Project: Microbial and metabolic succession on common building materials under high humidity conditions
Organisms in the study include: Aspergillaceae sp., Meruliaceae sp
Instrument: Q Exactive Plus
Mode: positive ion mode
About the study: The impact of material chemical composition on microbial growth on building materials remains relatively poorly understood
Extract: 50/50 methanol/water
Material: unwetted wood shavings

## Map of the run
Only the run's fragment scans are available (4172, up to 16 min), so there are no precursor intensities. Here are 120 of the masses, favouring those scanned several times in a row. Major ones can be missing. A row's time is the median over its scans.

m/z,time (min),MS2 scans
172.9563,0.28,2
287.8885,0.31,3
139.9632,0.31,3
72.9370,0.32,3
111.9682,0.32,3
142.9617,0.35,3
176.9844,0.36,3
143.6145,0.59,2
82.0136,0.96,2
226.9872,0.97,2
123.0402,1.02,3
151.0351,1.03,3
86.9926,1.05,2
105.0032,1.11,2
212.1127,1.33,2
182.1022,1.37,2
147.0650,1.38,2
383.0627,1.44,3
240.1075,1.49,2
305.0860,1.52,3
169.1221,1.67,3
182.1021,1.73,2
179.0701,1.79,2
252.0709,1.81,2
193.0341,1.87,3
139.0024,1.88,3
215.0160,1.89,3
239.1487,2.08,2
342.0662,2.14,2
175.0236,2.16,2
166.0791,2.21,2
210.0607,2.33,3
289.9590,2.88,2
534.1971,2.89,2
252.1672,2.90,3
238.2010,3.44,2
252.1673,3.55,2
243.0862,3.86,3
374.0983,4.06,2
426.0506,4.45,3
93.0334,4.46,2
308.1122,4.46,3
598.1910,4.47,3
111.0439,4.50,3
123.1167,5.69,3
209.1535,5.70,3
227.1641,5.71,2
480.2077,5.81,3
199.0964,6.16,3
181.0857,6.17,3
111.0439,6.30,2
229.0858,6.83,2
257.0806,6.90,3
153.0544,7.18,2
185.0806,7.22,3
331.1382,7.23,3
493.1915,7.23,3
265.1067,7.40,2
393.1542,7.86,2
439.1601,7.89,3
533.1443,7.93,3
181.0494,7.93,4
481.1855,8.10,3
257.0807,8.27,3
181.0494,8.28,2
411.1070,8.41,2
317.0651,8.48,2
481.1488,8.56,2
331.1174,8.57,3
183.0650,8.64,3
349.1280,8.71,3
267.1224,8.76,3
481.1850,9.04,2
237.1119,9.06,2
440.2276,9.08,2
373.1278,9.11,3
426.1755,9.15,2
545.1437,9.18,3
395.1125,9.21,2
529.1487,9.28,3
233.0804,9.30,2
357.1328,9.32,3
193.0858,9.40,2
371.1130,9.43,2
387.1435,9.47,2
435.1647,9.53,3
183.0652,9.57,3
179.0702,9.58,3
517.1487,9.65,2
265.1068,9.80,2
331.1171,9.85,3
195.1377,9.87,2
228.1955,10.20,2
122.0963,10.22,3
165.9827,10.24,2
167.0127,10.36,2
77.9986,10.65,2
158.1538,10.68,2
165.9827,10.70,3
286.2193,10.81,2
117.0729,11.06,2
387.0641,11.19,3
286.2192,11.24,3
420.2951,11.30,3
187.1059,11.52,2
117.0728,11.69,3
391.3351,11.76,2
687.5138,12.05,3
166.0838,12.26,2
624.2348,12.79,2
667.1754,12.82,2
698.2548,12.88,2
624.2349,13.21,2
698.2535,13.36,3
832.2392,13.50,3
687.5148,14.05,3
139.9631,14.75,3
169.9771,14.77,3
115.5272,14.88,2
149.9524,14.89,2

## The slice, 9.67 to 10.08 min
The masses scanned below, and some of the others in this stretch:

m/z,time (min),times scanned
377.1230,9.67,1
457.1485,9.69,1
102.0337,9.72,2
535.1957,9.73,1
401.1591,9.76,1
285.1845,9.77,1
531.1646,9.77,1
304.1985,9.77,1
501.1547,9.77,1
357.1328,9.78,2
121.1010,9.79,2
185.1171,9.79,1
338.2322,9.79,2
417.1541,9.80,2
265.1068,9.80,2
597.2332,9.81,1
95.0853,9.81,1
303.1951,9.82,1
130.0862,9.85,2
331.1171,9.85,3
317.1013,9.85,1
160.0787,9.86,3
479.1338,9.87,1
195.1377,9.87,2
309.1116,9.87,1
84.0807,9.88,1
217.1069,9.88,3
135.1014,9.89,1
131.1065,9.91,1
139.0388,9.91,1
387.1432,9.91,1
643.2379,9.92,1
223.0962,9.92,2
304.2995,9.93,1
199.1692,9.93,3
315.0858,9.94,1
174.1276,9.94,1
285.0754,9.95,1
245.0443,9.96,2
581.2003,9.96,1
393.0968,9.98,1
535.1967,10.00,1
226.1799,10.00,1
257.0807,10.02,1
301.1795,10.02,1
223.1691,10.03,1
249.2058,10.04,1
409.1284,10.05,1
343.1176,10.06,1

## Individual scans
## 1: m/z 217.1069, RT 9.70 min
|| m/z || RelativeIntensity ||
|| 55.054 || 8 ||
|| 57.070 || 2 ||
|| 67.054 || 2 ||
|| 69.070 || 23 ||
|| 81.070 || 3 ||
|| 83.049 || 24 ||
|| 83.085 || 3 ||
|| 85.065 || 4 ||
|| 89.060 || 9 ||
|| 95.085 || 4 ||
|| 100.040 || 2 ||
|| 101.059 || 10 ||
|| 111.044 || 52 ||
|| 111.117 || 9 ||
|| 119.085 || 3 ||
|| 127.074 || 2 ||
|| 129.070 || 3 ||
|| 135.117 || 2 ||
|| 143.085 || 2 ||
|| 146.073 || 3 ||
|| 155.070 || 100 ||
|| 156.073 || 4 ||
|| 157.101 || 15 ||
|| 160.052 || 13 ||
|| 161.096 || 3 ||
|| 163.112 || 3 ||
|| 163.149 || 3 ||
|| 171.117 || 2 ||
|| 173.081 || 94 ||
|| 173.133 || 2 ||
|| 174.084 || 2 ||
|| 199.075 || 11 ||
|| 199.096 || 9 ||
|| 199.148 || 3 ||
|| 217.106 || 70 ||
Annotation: [M+H]+ of C10H16O5; a weak lead is Lactone G (AA-DEG), O=C1CCCCC(=O)OCCOCCO1 or something close to it. (p = 0.65).
Peak assignments:
  55.054 C4H7+
  69.070 C5H9+
  83.049 C5H7O+
  89.060 C4H9O2+
  101.059 C5H9O2+
  111.044 C6H7O2+
  111.117 C8H15+
  155.070 C8H11O3+ loss of C2H6O2
  173.081 C8H13O4+ loss of C2H4O
  199.096 C10H15O4+ loss of H2O
  217.106 C10H17O5+ (precursor)
Ranked candidates:
  Lactone G (AA-DEG), O=C1CCCCC(=O)OCCOCCO1 as [M+H]+: 0.46
  bis(2-hydroxyethyl) hexanedioate, O=C(CCCCC(=O)OCCO)OCCO as [M+H-H2O]+: 0.07
  6-[2-(2-hydroxyethoxy)ethoxy]-6-oxohexanoic acid, O=C(O)CCCCC(=O)OCCOCCO as [M+H-H2O]+: 0.06
  something else: 0.41

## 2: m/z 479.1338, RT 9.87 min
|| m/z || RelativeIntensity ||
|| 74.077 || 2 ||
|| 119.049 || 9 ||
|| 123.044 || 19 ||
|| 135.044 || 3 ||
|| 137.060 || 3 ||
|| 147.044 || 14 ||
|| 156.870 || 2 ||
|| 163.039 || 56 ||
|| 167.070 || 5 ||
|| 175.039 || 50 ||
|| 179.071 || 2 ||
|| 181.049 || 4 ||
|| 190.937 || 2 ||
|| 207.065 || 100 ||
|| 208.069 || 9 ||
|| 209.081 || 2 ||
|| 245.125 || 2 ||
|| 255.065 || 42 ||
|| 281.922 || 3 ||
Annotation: Ranked ion formulas (unconfirmed): C26H23O9+ 0.50.

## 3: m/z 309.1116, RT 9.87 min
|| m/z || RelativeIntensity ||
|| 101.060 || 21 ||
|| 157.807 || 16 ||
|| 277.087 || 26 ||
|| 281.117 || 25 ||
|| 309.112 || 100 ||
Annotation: C19H17O4+; most likely C19H16O4 as [M+H]+. No structure assigned. (p = 0.70).
Peak assignments:
  101.060 C5H9O2+
  277.087 C18H13O3+ loss of CH4O
  281.117 C18H17O3+ loss of CO
  309.112 C19H17O4+ (precursor)

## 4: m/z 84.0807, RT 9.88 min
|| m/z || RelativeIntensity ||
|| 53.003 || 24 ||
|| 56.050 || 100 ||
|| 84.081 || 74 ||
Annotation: Best ion formula, uncertain: C5H10N+. (p = 0.72).
Peak assignments:
  56.050 C3H6N+ loss of C2H4
  84.081 C5H10N+ (precursor)

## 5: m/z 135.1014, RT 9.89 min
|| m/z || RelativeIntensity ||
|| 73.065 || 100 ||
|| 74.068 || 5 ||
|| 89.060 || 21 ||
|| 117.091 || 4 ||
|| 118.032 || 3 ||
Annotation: Likely 2-(2-Ethoxyethoxy)ethanol, CCOCCOCCO (C6H14O3, [M+H]+). (p = 0.80). Class: Organooxygen compounds.
Peak assignments:
  73.065 C4H9O+ loss of C2H6O2
  89.060 C4H9O2+ loss of C2H6O
Ranked candidates for C6H14O3 [M+H]+:
  2-(2-Ethoxyethoxy)ethanol, CCOCCOCCO: 0.80
  something else: 0.20

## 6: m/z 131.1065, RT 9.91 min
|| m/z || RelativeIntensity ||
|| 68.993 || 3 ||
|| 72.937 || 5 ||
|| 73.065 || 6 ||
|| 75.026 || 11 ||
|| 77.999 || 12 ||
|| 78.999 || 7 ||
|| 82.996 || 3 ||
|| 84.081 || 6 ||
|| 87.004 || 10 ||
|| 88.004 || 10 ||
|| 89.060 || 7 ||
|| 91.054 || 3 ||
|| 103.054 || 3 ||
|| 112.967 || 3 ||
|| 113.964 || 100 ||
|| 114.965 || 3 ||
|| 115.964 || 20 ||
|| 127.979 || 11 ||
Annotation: Best ion formula, uncertain: C7H15O2+. This ion alone may not settle the call. Some main peaks are unassigned, so the spectrum may be mixed.

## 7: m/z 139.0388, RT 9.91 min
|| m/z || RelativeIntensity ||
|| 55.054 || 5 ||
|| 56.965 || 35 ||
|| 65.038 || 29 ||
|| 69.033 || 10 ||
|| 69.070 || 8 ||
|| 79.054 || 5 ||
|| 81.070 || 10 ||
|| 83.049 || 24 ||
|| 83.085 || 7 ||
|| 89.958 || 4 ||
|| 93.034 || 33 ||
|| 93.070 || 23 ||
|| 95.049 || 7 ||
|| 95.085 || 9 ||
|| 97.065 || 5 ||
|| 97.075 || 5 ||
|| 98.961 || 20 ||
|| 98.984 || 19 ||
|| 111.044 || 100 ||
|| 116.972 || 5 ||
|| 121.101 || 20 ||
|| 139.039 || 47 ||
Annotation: Ion formula C7H7O3+; adduct and structure open. (p = 1.00).
Peak assignments:
  55.054 C4H7+ loss of C3O3
  65.038 C5H5+ loss of C2H2O3
  69.033 C4H5O+ loss of C3H2O2
  83.049 C5H7O+ loss of C2O2
  93.034 C6H5O+ loss of CH2O2
  95.049 C6H7O+ loss of CO2
  111.044 C6H7O2+ loss of CO
  139.039 C7H7O3+ (precursor)

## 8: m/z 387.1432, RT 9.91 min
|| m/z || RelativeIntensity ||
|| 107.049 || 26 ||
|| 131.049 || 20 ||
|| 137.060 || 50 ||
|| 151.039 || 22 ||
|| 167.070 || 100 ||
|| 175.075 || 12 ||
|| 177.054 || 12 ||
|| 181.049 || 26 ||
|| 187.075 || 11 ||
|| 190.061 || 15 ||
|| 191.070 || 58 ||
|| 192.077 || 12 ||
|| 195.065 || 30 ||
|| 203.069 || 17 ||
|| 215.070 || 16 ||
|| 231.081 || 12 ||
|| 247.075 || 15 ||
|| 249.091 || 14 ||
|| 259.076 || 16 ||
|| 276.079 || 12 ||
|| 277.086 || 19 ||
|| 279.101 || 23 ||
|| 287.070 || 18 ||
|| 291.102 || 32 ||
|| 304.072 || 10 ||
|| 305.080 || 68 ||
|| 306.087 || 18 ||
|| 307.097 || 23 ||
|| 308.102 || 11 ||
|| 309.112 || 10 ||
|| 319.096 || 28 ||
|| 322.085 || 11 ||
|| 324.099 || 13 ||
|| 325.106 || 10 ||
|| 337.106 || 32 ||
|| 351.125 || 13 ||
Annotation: Ion formula C21H23O7+; adduct and structure open. (p = 1.00).
Peak assignments:
  107.049 C7H7O+
  131.049 C9H7O+
  137.060 C8H9O2+
  151.039 C8H7O3+
  167.070 C9H11O3+
  175.075 C11H11O2+
  177.054 C10H9O3+
  181.049 C9H9O4+
  187.075 C12H11O2+
  191.070 C11H11O3+
  192.077 C11H12O3+•
  195.065 C10H11O4+
  203.069 C12H11O3+
  215.070 C13H11O3+
  249.091 C17H13O2+
  259.076 C18H11O2+
  276.079 C18H12O3+•
  277.086 C18H13O3+
  279.101 C18H15O3+
  287.070 C19H11O3+
  291.102 C19H15O3+
  304.072 C19H12O4+•
  305.080 C19H13O4+
  306.087 C19H14O4+•
  307.097 C19H15O4+
  309.112 C19H17O4+ loss of C2H6O3
  319.096 C20H15O4+
  322.085 C19H14O5+•
  324.099 C19H16O5+•
  325.106 C19H17O5+ loss of C2H6O2
  337.106 C20H17O5+

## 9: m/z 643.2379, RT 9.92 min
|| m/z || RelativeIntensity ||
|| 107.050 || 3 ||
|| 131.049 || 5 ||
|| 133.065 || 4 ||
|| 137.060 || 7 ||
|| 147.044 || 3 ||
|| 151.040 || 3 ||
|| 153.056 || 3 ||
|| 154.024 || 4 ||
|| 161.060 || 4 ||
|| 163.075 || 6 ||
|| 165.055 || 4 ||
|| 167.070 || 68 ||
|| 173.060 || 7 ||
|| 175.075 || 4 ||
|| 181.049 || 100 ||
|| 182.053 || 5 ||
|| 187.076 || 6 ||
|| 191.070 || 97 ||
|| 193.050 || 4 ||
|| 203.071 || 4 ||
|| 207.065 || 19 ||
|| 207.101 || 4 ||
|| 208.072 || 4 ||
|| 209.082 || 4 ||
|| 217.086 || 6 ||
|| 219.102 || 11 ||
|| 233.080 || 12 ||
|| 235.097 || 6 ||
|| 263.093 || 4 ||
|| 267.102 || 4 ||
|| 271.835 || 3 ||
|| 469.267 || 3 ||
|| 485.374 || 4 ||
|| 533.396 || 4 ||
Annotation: HDPP-syringaresinol, C33H38O13, [M+H]+, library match (level 2). SMILES C1OC(c2cc(OC)c(OC(CO)C(=O)c3cc(OC)c(O)c(OC)c3)c(OC)c2)C2COC(c3cc(OC)c(O)c(OC)c3)C12.
Peak assignments:
  107.050 C7H7O+
  131.049 C9H7O+
  133.065 C9H9O+
  137.060 C8H9O2+
  161.060 C10H9O2+
  163.075 C10H11O2+
  165.055 C9H9O3+
  167.070 C9H11O3+
  173.060 C11H9O2+
  175.075 C11H11O2+
  181.049 C9H9O4+
  187.076 C12H11O2+
  191.070 C11H11O3+
  203.071 C12H11O3+
  207.065 C11H11O4+
  217.086 C13H13O3+
  219.102 C13H15O3+
  233.080 C13H13O4+
  235.097 C13H15O4+
  267.102 C17H15O3+

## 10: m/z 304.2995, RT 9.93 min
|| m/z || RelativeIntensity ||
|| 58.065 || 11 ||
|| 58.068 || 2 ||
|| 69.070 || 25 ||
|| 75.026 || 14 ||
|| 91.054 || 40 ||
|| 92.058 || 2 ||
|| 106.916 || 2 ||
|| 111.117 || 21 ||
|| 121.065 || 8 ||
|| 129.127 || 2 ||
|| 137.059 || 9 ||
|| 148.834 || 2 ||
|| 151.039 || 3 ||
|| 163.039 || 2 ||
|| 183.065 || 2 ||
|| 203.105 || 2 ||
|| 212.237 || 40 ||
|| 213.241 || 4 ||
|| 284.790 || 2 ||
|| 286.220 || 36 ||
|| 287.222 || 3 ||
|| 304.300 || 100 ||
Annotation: Likely Benzododecinium, CCCCCCCCCCCC[N+](C)(C)Cc1ccccc1 or a close isomer (C21H38N, [M]+). (p = 0.89).
Peak assignments:
  58.065 C3H8N+
  69.070 C5H9+
  91.054 C7H7+
  111.117 C8H15+
  212.237 C14H30N+ loss of C7H8
  304.300 C21H38N+ (precursor)

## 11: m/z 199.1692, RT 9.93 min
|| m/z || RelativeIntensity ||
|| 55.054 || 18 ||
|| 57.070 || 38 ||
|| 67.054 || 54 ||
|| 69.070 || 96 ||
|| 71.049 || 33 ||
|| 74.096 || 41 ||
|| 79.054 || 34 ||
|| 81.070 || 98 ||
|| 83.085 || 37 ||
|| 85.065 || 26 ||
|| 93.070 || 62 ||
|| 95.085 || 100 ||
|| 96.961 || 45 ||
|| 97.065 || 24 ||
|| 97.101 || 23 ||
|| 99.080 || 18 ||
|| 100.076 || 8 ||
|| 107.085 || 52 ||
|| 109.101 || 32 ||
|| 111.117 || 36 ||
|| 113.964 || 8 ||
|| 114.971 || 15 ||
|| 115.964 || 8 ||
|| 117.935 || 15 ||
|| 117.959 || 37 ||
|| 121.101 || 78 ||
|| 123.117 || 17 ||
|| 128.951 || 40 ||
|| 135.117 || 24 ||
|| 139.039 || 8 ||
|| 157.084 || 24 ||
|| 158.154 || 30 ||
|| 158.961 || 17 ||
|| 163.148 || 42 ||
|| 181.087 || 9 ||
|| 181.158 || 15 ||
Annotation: C12H23O2+; most likely C12H22O2 as [M+H]+. No structure assigned. (p = 0.93).
Peak assignments:
  55.054 C4H7+
  57.070 C4H9+
  67.054 C5H7+
  69.070 C5H9+
  71.049 C4H7O+
  79.054 C6H7+
  81.070 C6H9+
  83.085 C6H11+
  85.065 C5H9O+
  93.070 C7H9+
  95.085 C7H11+
  97.065 C6H9O+
  97.101 C7H13+
  99.080 C6H11O+
  107.085 C8H11+
  109.101 C8H13+ loss of C4H10O2
  111.117 C8H15+ loss of C4H8O2
  121.101 C9H13+
  123.117 C9H15+ loss of C3H8O2
  135.117 C10H15+
  163.148 C12H19+ loss of 2 H2O
  181.158 C12H21O+ loss of H2O

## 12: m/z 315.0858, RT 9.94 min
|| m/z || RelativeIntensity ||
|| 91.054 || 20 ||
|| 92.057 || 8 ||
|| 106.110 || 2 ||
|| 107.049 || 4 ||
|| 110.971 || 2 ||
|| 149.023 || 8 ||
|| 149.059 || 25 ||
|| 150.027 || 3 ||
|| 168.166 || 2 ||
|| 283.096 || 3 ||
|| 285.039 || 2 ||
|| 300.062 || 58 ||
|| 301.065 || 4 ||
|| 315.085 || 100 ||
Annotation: C17H15O6+; most likely C17H14O6 as [M+H]+. No structure assigned. (p = 0.96).
Peak assignments:
  91.054 C7H7+
  107.049 C7H7O+
  149.023 C8H5O3+
  149.059 C9H9O2+
  285.039 C15H9O6+ loss of C2H6
  300.062 C16H12O6+•
  315.085 C17H15O6+ (precursor)

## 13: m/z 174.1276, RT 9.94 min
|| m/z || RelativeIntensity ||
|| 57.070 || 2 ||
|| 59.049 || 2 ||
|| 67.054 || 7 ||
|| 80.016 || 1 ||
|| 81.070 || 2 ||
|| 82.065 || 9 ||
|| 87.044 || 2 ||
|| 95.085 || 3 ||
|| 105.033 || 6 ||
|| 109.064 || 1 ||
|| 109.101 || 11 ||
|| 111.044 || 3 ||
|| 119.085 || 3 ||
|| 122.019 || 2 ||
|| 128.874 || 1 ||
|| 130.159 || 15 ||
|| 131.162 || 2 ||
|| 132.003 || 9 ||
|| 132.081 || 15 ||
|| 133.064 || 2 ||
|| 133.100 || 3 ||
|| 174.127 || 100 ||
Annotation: Ion formula C12H16N+; adduct and structure open. (p = 0.99).
Peak assignments:
  57.070 C4H9+
  67.054 C5H7+
  81.070 C6H9+ loss of C6H7N
  82.065 C5H8N+ loss of C7H8
  95.085 C7H11+ loss of C5H5N
  109.101 C8H13+ loss of C4H3N
  119.085 C9H11+ loss of C3H5N
  132.081 C9H10N+ loss of C3H6
  133.100 C10H13+ loss of C2H3N
  174.127 C12H16N+ (precursor)

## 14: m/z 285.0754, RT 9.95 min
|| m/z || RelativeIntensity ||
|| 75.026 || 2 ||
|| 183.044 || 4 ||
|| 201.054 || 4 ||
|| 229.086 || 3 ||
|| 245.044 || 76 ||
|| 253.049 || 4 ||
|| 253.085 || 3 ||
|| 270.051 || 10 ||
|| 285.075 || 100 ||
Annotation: C16H13O5+; most likely C16H12O5 as [M+H]+. No structure assigned. (p = 0.88).
Peak assignments:
  183.044 C12H7O2+
  201.054 C12H9O3+ loss of C4H4O2
  245.044 C13H9O5+ loss of C3H4
  253.049 C15H9O4+ loss of CH4O
  270.051 C15H10O5+•
  285.075 C16H13O5+ (precursor)
Ranked candidates for C16H12O5 [M+H]+:
  Glycitein, COc1cc2c(=O)c(-c3ccc(O)cc3)coc2cc1O: 0.13
  something else: 0.87

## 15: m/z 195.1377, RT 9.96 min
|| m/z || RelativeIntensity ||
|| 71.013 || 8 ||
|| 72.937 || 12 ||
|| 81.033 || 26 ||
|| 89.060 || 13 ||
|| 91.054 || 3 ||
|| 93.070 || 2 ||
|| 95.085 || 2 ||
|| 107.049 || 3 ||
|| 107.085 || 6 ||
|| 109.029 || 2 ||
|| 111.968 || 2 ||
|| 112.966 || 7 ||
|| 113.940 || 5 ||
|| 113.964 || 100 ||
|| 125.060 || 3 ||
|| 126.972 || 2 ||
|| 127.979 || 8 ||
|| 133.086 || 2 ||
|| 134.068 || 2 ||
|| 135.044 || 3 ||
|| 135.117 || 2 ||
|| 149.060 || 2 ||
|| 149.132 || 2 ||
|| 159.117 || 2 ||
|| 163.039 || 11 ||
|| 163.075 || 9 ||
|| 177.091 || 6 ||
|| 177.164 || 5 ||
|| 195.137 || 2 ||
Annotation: C12H19O2+; most likely C12H18O2 as [M+H]+. No structure assigned. Some main peaks are unassigned, so the spectrum may be mixed.

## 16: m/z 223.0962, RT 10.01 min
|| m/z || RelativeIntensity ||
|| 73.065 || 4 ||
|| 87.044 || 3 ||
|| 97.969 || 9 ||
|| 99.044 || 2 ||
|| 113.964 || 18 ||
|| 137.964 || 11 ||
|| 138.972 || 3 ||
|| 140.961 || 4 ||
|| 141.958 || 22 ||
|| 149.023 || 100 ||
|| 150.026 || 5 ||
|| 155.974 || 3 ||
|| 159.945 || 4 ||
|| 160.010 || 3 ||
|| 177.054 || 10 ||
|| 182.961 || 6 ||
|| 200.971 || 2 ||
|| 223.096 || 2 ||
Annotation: Tentatively Diethyl phthalate, CCOC(=O)c1ccccc1C(=O)OCC (C12H14O4, [M+H]+). (p = 0.63). Class: Benzene and substituted derivatives.
Peak assignments:
  149.023 C8H5O3+ loss of C4H10O
  177.054 C10H9O3+ loss of C2H6O
  223.096 C12H15O4+ (precursor)
Ranked candidates for C12H14O4 [M+H]+:
  Diethyl phthalate, CCOC(=O)c1ccccc1C(=O)OCC: 0.63
  something else: 0.37

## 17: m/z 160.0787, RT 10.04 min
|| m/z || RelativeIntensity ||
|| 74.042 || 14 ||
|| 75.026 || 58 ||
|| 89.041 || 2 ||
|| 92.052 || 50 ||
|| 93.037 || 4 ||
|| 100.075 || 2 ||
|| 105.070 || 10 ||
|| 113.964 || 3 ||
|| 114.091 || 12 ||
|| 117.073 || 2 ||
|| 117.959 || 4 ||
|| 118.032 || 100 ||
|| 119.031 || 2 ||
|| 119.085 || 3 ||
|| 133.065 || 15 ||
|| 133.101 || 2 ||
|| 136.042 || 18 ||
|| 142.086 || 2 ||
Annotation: Best ion formula, uncertain: C7H14NOS+. (p = 0.57).
Peak assignments:
  75.026 C3H7S+ loss of C4H7NO
  92.052 C3H10NS+ loss of C4H4O
  114.091 C6H12NO+ loss of CH2S
  118.032 C4H8NOS+ loss of C3H6

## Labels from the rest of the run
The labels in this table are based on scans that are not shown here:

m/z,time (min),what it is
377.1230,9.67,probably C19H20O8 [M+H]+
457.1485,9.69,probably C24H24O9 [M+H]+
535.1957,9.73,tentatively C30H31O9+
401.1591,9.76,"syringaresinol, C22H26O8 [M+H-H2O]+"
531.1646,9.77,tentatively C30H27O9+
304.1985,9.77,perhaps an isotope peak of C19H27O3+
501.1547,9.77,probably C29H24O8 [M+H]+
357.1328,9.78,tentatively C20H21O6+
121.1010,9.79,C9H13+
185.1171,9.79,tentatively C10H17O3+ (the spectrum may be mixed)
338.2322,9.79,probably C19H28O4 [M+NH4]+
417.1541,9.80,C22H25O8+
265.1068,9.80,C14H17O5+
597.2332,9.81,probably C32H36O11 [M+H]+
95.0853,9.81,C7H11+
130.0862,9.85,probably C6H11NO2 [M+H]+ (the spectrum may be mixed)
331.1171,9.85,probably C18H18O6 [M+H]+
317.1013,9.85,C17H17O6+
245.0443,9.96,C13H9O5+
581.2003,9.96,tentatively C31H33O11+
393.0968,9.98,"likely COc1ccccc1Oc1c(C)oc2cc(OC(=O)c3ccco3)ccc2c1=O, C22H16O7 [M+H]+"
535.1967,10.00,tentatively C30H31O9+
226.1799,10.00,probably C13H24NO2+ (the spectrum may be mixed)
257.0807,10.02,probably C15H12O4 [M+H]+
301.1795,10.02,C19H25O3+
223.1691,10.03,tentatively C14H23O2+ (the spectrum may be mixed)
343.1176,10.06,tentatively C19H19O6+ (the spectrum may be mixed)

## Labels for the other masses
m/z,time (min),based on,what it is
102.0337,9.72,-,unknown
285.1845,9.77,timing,probably [M+H-2H2O]+ of the molecule that gives 338.2322 (C19H28O4)
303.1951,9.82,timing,probably [M+H-H2O]+ of the molecule that gives 338.2322 (C19H28O4)
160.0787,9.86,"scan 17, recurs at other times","tentatively C7H14NOS+ (perhaps background, or a peak's tail)"
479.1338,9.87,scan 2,unknown
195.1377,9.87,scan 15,probably C12H18O2 [M+H]+ (the spectrum may be mixed)
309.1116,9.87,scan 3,probably C19H16O4 [M+H]+
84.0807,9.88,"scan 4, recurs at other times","tentatively C5H10N+ (perhaps background, or a peak's tail)"
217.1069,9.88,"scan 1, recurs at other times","tentatively Lactone G (AA-DEG) or an isomer, C10H16O5 [M+H]+, usually a lab contaminant (perhaps background, or a peak's tail)"
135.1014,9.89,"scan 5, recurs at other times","likely 2-(2-Ethoxyethoxy)ethanol, C6H14O3 [M+H]+, usually a lab contaminant (perhaps background, or a peak's tail)"
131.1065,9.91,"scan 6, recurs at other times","tentatively C7H15O2+ (the spectrum may be mixed) (perhaps background, or a peak's tail)"
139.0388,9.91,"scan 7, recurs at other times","C7H7O3+ (perhaps background, or a peak's tail)"
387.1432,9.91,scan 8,C21H23O7+
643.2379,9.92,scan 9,"putatively HDPP-syringaresinol, C33H38O13 [M+H]+"
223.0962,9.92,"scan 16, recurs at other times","tentatively Diethyl phthalate, C12H14O4 [M+H]+, usually a lab contaminant (perhaps background, or a peak's tail)"
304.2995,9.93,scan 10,"likely Benzododecinium or an isomer, C21H38N [M]+, usually a lab contaminant"
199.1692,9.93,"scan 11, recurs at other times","probably C12H22O2 [M+H]+ (perhaps background, or a peak's tail)"
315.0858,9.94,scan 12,probably C17H14O6 [M+H]+
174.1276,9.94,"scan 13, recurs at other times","C12H16N+ (perhaps background, or a peak's tail)"
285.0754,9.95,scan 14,probably C16H12O5 [M+H]+
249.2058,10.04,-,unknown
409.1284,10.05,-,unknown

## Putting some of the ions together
- At 9.79 min, 3 masses probably come from one molecule, C19H28O4: 338.2322 [M+NH4]+, 303.1951 [M+H-H2O]+ and 285.1845 [M+H-2H2O]+.